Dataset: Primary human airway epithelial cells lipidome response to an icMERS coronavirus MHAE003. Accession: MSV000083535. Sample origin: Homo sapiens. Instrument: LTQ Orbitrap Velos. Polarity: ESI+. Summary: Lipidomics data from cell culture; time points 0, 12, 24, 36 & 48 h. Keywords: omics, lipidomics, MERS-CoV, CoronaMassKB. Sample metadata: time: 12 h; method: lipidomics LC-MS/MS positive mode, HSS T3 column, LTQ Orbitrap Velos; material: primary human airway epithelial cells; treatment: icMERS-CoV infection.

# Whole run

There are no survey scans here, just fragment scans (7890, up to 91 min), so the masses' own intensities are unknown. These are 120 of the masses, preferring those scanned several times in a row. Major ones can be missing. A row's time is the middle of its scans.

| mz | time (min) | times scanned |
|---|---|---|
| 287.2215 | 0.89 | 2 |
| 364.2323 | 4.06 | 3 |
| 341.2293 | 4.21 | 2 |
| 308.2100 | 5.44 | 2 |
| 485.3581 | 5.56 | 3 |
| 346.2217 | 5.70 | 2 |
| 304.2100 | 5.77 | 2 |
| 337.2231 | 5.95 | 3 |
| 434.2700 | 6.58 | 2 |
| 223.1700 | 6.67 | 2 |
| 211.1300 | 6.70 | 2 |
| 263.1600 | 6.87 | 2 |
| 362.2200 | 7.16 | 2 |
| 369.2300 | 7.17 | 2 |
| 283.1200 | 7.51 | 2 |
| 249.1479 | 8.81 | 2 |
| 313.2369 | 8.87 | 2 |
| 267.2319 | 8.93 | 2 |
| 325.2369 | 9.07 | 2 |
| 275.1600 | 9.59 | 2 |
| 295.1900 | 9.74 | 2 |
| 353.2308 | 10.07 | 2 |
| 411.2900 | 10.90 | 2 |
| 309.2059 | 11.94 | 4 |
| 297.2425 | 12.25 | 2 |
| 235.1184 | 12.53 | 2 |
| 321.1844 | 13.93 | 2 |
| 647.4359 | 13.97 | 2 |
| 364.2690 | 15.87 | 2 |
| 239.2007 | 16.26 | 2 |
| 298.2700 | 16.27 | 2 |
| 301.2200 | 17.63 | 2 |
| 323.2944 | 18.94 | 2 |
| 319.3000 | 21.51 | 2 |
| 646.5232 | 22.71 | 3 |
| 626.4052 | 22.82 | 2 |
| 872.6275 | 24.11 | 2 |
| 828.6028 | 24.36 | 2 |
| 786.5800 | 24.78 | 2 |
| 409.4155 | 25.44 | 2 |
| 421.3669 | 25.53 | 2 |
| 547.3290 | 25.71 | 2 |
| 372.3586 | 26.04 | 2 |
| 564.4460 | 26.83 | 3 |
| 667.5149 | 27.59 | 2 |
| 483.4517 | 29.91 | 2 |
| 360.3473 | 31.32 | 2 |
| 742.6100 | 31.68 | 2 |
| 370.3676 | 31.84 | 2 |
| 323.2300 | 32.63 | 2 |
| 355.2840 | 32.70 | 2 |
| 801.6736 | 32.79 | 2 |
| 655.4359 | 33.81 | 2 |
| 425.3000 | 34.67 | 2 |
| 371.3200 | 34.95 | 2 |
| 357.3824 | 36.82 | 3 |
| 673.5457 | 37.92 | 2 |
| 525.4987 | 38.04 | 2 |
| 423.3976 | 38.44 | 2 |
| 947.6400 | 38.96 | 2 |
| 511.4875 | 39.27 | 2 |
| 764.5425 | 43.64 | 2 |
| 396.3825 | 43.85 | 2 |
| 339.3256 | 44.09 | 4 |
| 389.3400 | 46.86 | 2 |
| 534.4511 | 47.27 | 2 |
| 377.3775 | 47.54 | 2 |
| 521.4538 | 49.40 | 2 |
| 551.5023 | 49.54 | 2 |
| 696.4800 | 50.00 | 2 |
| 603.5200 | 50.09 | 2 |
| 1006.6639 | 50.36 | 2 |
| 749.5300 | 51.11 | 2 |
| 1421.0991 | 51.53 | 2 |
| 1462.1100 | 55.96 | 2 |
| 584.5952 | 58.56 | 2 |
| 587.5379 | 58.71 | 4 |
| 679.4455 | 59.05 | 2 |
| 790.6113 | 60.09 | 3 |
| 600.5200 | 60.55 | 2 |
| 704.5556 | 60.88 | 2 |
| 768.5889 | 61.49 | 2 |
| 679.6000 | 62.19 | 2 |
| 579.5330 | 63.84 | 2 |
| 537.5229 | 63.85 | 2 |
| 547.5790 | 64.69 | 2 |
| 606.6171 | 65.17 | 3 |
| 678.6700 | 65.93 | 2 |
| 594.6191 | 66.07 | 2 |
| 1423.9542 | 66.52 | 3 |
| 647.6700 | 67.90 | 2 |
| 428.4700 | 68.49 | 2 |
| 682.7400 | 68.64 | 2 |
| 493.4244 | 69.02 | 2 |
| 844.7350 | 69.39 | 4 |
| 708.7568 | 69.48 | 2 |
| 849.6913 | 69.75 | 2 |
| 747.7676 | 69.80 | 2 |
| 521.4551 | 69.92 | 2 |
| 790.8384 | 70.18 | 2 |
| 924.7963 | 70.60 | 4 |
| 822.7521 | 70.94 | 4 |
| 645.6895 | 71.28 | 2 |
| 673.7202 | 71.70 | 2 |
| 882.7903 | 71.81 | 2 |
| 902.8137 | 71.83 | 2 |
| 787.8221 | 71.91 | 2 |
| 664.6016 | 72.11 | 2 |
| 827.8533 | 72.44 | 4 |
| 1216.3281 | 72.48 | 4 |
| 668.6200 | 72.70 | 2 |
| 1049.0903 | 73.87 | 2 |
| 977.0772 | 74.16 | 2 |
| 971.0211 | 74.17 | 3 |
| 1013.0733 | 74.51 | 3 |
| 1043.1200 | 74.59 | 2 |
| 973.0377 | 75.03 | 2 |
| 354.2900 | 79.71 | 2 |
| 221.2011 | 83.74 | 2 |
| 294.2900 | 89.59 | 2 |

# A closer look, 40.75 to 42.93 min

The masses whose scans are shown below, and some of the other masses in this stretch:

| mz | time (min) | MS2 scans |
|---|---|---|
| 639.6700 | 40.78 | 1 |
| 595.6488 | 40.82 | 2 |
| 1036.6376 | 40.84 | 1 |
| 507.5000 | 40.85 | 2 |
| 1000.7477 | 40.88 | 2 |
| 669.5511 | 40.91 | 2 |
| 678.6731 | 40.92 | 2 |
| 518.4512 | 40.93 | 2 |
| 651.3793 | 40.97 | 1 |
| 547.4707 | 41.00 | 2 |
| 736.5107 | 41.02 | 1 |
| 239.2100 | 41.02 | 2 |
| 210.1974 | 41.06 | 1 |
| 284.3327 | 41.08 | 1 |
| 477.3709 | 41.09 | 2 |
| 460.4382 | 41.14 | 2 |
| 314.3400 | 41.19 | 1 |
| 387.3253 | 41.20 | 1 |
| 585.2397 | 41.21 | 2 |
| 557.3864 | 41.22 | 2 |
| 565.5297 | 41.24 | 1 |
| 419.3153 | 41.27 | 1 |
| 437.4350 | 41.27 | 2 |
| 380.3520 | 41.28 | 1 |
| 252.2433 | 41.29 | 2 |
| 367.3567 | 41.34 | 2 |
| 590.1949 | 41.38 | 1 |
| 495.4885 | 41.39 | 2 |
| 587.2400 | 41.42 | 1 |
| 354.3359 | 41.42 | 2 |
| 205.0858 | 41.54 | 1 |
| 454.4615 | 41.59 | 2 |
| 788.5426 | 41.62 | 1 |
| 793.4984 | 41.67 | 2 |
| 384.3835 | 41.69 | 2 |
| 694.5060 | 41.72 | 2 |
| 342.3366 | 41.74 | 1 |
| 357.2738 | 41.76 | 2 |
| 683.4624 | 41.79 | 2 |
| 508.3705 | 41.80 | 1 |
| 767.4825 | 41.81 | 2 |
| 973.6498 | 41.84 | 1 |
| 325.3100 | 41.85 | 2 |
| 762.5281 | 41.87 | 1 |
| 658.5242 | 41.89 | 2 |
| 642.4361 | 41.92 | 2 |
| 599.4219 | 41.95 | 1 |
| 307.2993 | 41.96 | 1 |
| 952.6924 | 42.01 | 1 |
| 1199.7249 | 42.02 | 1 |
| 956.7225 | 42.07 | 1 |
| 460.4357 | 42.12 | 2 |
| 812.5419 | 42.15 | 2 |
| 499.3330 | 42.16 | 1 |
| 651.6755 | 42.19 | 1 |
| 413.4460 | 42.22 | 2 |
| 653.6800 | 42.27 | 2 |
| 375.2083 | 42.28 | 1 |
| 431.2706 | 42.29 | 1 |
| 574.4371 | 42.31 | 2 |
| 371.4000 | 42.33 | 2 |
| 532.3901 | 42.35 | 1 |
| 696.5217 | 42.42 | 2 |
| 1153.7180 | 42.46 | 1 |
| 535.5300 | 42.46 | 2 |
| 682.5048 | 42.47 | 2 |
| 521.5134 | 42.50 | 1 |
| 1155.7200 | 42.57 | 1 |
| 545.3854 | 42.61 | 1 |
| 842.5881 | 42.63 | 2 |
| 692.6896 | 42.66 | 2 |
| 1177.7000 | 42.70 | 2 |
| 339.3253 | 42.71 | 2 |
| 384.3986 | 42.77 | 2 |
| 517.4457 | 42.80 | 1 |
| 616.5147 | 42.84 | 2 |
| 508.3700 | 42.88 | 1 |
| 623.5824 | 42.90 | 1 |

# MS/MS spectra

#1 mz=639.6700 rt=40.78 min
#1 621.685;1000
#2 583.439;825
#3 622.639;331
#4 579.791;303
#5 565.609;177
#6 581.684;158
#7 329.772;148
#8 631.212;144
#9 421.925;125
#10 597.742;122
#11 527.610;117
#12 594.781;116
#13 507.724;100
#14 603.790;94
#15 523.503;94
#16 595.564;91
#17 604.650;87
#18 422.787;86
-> Likely inorganic or metal-containing ion.

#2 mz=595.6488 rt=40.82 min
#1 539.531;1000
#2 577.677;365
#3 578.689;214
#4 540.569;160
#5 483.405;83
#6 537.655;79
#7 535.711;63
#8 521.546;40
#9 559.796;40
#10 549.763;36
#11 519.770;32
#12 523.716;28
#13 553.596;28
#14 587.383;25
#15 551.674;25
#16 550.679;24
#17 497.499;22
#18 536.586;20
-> Likely inorganic or metal-containing ion.

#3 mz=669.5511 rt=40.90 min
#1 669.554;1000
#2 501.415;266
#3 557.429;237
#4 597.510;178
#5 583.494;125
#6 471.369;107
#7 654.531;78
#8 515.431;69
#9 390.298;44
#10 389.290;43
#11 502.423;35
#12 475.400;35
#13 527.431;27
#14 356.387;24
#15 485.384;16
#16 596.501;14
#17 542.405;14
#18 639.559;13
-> Likely inorganic or metal-containing ion. This scan alone may not settle the call.

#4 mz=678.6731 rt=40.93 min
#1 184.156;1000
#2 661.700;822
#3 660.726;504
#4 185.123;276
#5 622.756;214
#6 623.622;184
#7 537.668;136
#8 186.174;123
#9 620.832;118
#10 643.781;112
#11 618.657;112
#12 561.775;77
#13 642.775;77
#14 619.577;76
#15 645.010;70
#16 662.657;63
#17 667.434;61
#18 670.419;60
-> Likely inorganic or metal-containing ion.

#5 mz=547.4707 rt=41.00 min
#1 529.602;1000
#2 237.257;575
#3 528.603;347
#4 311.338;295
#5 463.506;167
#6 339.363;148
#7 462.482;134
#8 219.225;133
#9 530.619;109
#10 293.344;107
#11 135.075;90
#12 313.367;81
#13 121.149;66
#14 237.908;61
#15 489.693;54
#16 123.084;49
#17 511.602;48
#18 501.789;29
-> Composition C35H63O4+; not identified further. This scan alone may not settle the call.

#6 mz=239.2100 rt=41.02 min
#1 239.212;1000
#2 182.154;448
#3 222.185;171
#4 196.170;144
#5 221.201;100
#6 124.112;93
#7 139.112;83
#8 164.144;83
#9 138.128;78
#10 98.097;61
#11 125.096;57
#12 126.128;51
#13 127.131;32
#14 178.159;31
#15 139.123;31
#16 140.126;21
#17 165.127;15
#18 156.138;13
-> Likely formula C14H26N2O ([M+H]+, ion C14H27N2O+).
Assigned peaks:
  239.212 = precursor
  222.185 = C14H24NO+ (NH3 lost)
  221.201 = C14H25N2+ (H2O lost)
  196.170 = C12H22NO+ (C2H5N lost)
  182.154 = C11H20NO+ (C3H7N lost)
  178.159 = C12H20N+ (C2H7NO lost)
  164.144 = C11H18N+ (C3H9NO lost)
  139.123 = C8H15N2+ (C6H12O lost)
  139.112 = C9H15O+ (C5H12N2 lost)
  138.128 = C9H16N+ (C5H11NO lost)
  126.128 = C8H16N+ (C6H11NO lost)
  125.096 = C8H13O+ (C6H14N2 lost)
  124.112 = C8H14N+ (C6H13NO lost)
  98.097 = C6H12N+ (C8H15NO lost)

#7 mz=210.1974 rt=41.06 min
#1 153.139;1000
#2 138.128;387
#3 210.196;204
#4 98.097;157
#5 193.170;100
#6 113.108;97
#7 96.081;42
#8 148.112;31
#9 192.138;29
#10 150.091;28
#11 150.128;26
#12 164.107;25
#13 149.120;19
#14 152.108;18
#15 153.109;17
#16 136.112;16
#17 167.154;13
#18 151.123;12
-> Likely formula C12H23N3 ([M+H]+, ion C12H24N3+).
Assigned peaks:
  210.196 = precursor
  193.170 = C12H21N2+ (NH3 lost)
  153.139 = C9H17N2+ (C3H7N lost)
  138.128 = C9H16N+ (C3H8N2 lost)
  113.108 = C6H13N2+ (C6H11N lost)
  98.097 = C6H12N+ (C6H12N2 lost)
  96.081 = C6H10N+ (C6H14N2 lost)

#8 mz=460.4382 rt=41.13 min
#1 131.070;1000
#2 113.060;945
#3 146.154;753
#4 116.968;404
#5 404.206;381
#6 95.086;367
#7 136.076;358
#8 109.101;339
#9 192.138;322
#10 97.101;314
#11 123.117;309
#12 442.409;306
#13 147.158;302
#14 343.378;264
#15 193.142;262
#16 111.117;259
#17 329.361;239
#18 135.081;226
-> Fragments with one fitting formula: 146.154 C8H20NO+, 136.076 C8H10NO+, 135.081 C9H11O+, 123.117 C9H15+, 113.060 C6H9O2+, 111.117 C8H15+, 109.101 C8H13+, 97.101 C7H13+, 95.086 C7H11+.

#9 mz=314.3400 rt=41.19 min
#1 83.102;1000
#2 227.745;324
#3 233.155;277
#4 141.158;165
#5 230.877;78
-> Tentative composition C20H44NO+. This scan alone may not settle the call. Much of the strong signal is not assigned to this ion.

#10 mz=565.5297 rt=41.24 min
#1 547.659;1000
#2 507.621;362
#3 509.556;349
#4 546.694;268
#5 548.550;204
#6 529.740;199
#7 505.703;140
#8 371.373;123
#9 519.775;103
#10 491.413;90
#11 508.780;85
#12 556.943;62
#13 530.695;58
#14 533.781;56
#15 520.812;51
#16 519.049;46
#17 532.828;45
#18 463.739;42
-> Likely inorganic or metal-containing ion.

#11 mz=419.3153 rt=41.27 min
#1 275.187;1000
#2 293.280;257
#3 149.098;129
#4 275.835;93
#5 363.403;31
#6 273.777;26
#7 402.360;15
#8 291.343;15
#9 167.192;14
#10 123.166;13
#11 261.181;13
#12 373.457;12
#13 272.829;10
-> Composition C26H43O4+; not identified further. This scan alone may not settle the call. Much of the strong signal is not assigned to this ion.

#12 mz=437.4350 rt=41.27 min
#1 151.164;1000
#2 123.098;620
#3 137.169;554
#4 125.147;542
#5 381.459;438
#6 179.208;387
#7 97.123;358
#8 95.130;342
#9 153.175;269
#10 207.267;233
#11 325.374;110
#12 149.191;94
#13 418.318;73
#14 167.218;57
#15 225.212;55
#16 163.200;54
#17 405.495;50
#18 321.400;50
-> Composition C29H57O2+; not identified further. This scan alone may not settle the call. Much of the strong signal is not assigned to this ion.

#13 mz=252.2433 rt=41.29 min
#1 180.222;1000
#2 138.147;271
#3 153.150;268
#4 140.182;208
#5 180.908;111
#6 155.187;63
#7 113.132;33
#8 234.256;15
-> Composition C15H30N3+; not identified further. This scan alone may not settle the call. Much of the strong signal is not assigned to this ion.

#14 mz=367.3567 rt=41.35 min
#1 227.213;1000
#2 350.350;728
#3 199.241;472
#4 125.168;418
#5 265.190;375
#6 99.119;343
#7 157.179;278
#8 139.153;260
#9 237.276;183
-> Tentative composition C24H47O2+. Much of the strong signal is not assigned to this ion.

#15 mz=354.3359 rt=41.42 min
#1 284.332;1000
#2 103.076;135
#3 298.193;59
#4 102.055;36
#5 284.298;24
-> Likely formula C22H43NO2 ([M+H]+, ion C22H44NO2+).
Assigned peaks:
  284.332 = C19H42N+ (C3H2O2 lost)
  103.076 = C5H11O2+

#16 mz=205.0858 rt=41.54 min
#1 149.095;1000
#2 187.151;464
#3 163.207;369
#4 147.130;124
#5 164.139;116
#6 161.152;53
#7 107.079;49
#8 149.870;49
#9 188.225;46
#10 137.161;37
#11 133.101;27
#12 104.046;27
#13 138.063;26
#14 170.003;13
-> Tentative composition C12H13O3+. This scan alone may not settle the call. Much of the strong signal is not assigned to this ion.

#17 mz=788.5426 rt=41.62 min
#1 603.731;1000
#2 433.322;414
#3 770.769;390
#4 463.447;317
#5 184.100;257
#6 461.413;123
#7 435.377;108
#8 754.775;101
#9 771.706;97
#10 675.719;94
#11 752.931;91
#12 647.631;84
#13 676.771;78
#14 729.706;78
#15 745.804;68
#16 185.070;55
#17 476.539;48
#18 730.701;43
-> Tentative composition C42H79NO10P+.

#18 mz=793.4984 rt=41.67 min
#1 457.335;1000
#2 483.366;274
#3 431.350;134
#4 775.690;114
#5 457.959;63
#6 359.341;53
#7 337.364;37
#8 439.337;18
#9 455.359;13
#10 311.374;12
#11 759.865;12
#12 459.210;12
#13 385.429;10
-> Composition C42H75NaO10P+; not identified further. This ion alone may not settle the call.

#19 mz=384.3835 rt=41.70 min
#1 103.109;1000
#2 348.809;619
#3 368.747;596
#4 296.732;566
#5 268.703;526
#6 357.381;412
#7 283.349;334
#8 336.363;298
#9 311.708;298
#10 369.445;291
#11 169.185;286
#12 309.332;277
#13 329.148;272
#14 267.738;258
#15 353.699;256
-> Composition C24H50NO2+; not identified further. Much of the strong signal is not assigned to this ion.

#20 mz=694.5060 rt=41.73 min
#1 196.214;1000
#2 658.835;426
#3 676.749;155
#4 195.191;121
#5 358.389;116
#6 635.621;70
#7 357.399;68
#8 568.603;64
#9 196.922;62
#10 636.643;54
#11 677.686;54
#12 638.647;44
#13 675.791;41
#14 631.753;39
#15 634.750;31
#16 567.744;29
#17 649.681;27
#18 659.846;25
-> Likely inorganic or metal-containing ion.

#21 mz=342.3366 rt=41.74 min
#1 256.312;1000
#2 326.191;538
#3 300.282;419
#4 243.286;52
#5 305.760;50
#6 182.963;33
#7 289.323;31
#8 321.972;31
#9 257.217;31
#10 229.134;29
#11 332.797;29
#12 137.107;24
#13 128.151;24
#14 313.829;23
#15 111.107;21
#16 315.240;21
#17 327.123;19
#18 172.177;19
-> Tentative composition C21H44NO2+. This scan alone may not settle the call.

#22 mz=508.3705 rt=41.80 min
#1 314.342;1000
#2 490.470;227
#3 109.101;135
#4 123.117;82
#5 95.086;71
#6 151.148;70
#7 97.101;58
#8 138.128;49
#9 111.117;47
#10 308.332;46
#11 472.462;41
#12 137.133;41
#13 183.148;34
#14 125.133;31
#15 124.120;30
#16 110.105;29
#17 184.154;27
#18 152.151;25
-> Fragments with one fitting formula: 151.148 C11H19+, 123.117 C9H15+, 109.101 C8H13+, 97.101 C7H13+, 95.086 C7H11+.

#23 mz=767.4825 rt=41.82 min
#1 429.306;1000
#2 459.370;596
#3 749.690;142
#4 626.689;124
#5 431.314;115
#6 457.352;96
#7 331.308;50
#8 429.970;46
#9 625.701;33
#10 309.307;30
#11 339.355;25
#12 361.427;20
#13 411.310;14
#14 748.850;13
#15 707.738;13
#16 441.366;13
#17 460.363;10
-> Composition C40H73NaO10P+; not identified further. This scan alone may not settle the call.

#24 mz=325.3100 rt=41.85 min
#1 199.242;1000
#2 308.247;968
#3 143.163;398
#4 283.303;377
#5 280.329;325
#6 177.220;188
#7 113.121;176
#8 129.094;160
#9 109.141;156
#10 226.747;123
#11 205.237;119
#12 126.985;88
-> Composition C21H41O2+; not identified further. This scan alone may not settle the call. Much of the strong signal is not assigned to this ion.

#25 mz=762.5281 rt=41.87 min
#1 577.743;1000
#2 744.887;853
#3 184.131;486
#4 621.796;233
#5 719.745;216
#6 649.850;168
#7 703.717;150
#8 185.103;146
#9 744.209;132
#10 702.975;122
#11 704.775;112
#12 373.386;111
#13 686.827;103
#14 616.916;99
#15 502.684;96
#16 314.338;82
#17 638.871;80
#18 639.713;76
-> Tentative composition C40H77NO10P+. This scan alone may not settle the call. Much of the strong signal is not assigned to this ion.

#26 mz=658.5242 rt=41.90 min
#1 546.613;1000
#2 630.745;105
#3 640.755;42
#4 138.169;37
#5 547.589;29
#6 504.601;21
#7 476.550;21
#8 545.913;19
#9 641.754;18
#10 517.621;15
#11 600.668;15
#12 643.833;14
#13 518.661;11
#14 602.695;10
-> Likely inorganic or metal-containing ion. This scan alone may not settle the call.

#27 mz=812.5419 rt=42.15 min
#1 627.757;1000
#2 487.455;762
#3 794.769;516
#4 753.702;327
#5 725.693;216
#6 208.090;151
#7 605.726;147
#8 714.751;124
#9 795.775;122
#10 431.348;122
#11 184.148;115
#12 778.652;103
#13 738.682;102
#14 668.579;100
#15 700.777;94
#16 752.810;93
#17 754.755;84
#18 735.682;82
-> Tentative composition C44H79NO10P+. Much of the strong signal is not assigned to this ion.

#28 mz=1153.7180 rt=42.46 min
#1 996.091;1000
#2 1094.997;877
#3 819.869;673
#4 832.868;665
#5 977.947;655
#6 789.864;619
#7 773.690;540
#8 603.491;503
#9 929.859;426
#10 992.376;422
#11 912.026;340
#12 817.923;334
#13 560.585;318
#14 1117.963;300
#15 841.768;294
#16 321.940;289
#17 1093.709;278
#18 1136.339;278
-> Tentative composition C57H105N2O21+. This ion alone may not settle the call. Much of the strong signal is not assigned to this ion.

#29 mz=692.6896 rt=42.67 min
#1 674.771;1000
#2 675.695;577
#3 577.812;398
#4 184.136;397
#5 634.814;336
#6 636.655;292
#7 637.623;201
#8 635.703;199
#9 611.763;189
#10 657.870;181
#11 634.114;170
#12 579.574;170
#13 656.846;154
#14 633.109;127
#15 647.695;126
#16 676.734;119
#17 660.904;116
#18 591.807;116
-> Likely inorganic or metal-containing ion.

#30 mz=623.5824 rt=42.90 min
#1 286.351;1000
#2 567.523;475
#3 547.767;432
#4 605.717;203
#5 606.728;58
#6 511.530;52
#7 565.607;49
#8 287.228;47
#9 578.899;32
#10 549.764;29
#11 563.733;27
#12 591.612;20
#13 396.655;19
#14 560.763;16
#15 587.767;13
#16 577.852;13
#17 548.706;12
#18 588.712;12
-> Likely inorganic or metal-containing ion.

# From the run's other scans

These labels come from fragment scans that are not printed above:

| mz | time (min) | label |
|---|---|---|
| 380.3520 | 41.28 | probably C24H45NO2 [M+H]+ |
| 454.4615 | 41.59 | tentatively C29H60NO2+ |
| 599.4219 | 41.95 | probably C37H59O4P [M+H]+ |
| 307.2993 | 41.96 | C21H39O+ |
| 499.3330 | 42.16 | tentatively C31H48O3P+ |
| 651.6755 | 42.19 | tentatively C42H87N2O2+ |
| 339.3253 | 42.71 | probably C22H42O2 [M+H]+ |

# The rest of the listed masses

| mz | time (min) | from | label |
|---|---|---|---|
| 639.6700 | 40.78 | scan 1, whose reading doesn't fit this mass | no label |
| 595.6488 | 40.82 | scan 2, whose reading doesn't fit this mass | no label |
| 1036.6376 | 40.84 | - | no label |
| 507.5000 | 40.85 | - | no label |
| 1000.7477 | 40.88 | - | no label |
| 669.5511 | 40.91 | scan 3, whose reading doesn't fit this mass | no label |
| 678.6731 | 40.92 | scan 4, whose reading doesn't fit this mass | no label |
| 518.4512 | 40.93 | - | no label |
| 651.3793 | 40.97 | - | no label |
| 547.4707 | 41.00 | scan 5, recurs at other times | probably C35H63O4+ (perhaps background, or a peak's tail) |
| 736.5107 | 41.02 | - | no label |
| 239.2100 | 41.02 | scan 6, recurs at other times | probably C14H26N2O [M+H]+ (perhaps background, or a peak's tail) |
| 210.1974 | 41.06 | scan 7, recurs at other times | probably C12H23N3 [M+H]+ (perhaps background, or a peak's tail) |
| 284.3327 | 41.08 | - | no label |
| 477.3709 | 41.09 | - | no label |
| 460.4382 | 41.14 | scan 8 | no label |
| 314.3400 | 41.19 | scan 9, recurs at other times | tentatively C20H44NO+ (the spectrum may be mixed) (perhaps background, or a peak's tail) |
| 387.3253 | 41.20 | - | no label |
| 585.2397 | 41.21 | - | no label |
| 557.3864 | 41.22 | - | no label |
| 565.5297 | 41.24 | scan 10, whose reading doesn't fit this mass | no label |
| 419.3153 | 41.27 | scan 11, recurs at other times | probably C26H43O4+ (the spectrum may be mixed) (perhaps background, or a peak's tail) |
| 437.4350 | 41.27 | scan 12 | probably C29H57O2+ (the spectrum may be mixed) |
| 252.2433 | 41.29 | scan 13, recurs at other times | probably C15H30N3+ (the spectrum may be mixed) (perhaps background, or a peak's tail) |
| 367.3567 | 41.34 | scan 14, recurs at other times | tentatively C24H47O2+ (the spectrum may be mixed) (perhaps background, or a peak's tail) |
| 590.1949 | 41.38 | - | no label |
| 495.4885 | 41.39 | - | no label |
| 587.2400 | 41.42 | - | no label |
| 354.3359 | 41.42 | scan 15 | probably C22H43NO2 [M+H]+ |
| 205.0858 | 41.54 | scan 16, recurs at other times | tentatively C12H13O3+ (the spectrum may be mixed) (perhaps background, or a peak's tail) |
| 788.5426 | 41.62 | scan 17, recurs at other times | tentatively C42H79NO10P+ (perhaps background, or a peak's tail) |
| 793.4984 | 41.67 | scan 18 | probably C42H75NaO10P+ |
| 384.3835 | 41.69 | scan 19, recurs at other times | probably C24H50NO2+ (the spectrum may be mixed) (perhaps background, or a peak's tail) |
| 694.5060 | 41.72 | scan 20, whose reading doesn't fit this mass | no label |
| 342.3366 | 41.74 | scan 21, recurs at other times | tentatively C21H44NO2+ (perhaps background, or a peak's tail) |
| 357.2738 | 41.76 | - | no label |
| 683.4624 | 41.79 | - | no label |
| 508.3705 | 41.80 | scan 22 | no label |
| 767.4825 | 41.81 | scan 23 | probably C40H73NaO10P+ |
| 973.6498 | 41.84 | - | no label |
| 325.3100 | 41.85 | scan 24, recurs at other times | probably C21H41O2+ (the spectrum may be mixed) (perhaps background, or a peak's tail) |
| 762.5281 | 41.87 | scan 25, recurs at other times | tentatively C40H77NO10P+ (the spectrum may be mixed) (perhaps background, or a peak's tail) |
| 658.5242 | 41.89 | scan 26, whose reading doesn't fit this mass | no label |
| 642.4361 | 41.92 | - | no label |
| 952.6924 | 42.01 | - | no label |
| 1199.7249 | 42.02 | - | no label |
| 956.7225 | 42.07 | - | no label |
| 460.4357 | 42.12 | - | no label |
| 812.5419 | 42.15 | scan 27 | tentatively C44H79NO10P+ (the spectrum may be mixed) |
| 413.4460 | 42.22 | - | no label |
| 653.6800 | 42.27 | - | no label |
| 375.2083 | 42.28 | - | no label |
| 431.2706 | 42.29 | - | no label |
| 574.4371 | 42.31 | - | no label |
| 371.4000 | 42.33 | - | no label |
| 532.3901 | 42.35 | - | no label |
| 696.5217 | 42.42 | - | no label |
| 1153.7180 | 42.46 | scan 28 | tentatively C57H105N2O21+ (the spectrum may be mixed) |
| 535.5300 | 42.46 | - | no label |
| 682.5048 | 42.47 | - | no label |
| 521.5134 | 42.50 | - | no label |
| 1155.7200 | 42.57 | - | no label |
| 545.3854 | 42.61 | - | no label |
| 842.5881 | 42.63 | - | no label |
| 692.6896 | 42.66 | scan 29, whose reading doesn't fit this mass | no label |
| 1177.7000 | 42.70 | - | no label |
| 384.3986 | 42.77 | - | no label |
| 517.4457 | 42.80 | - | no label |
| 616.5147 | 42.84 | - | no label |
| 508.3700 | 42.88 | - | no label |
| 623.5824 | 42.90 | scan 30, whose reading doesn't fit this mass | no label |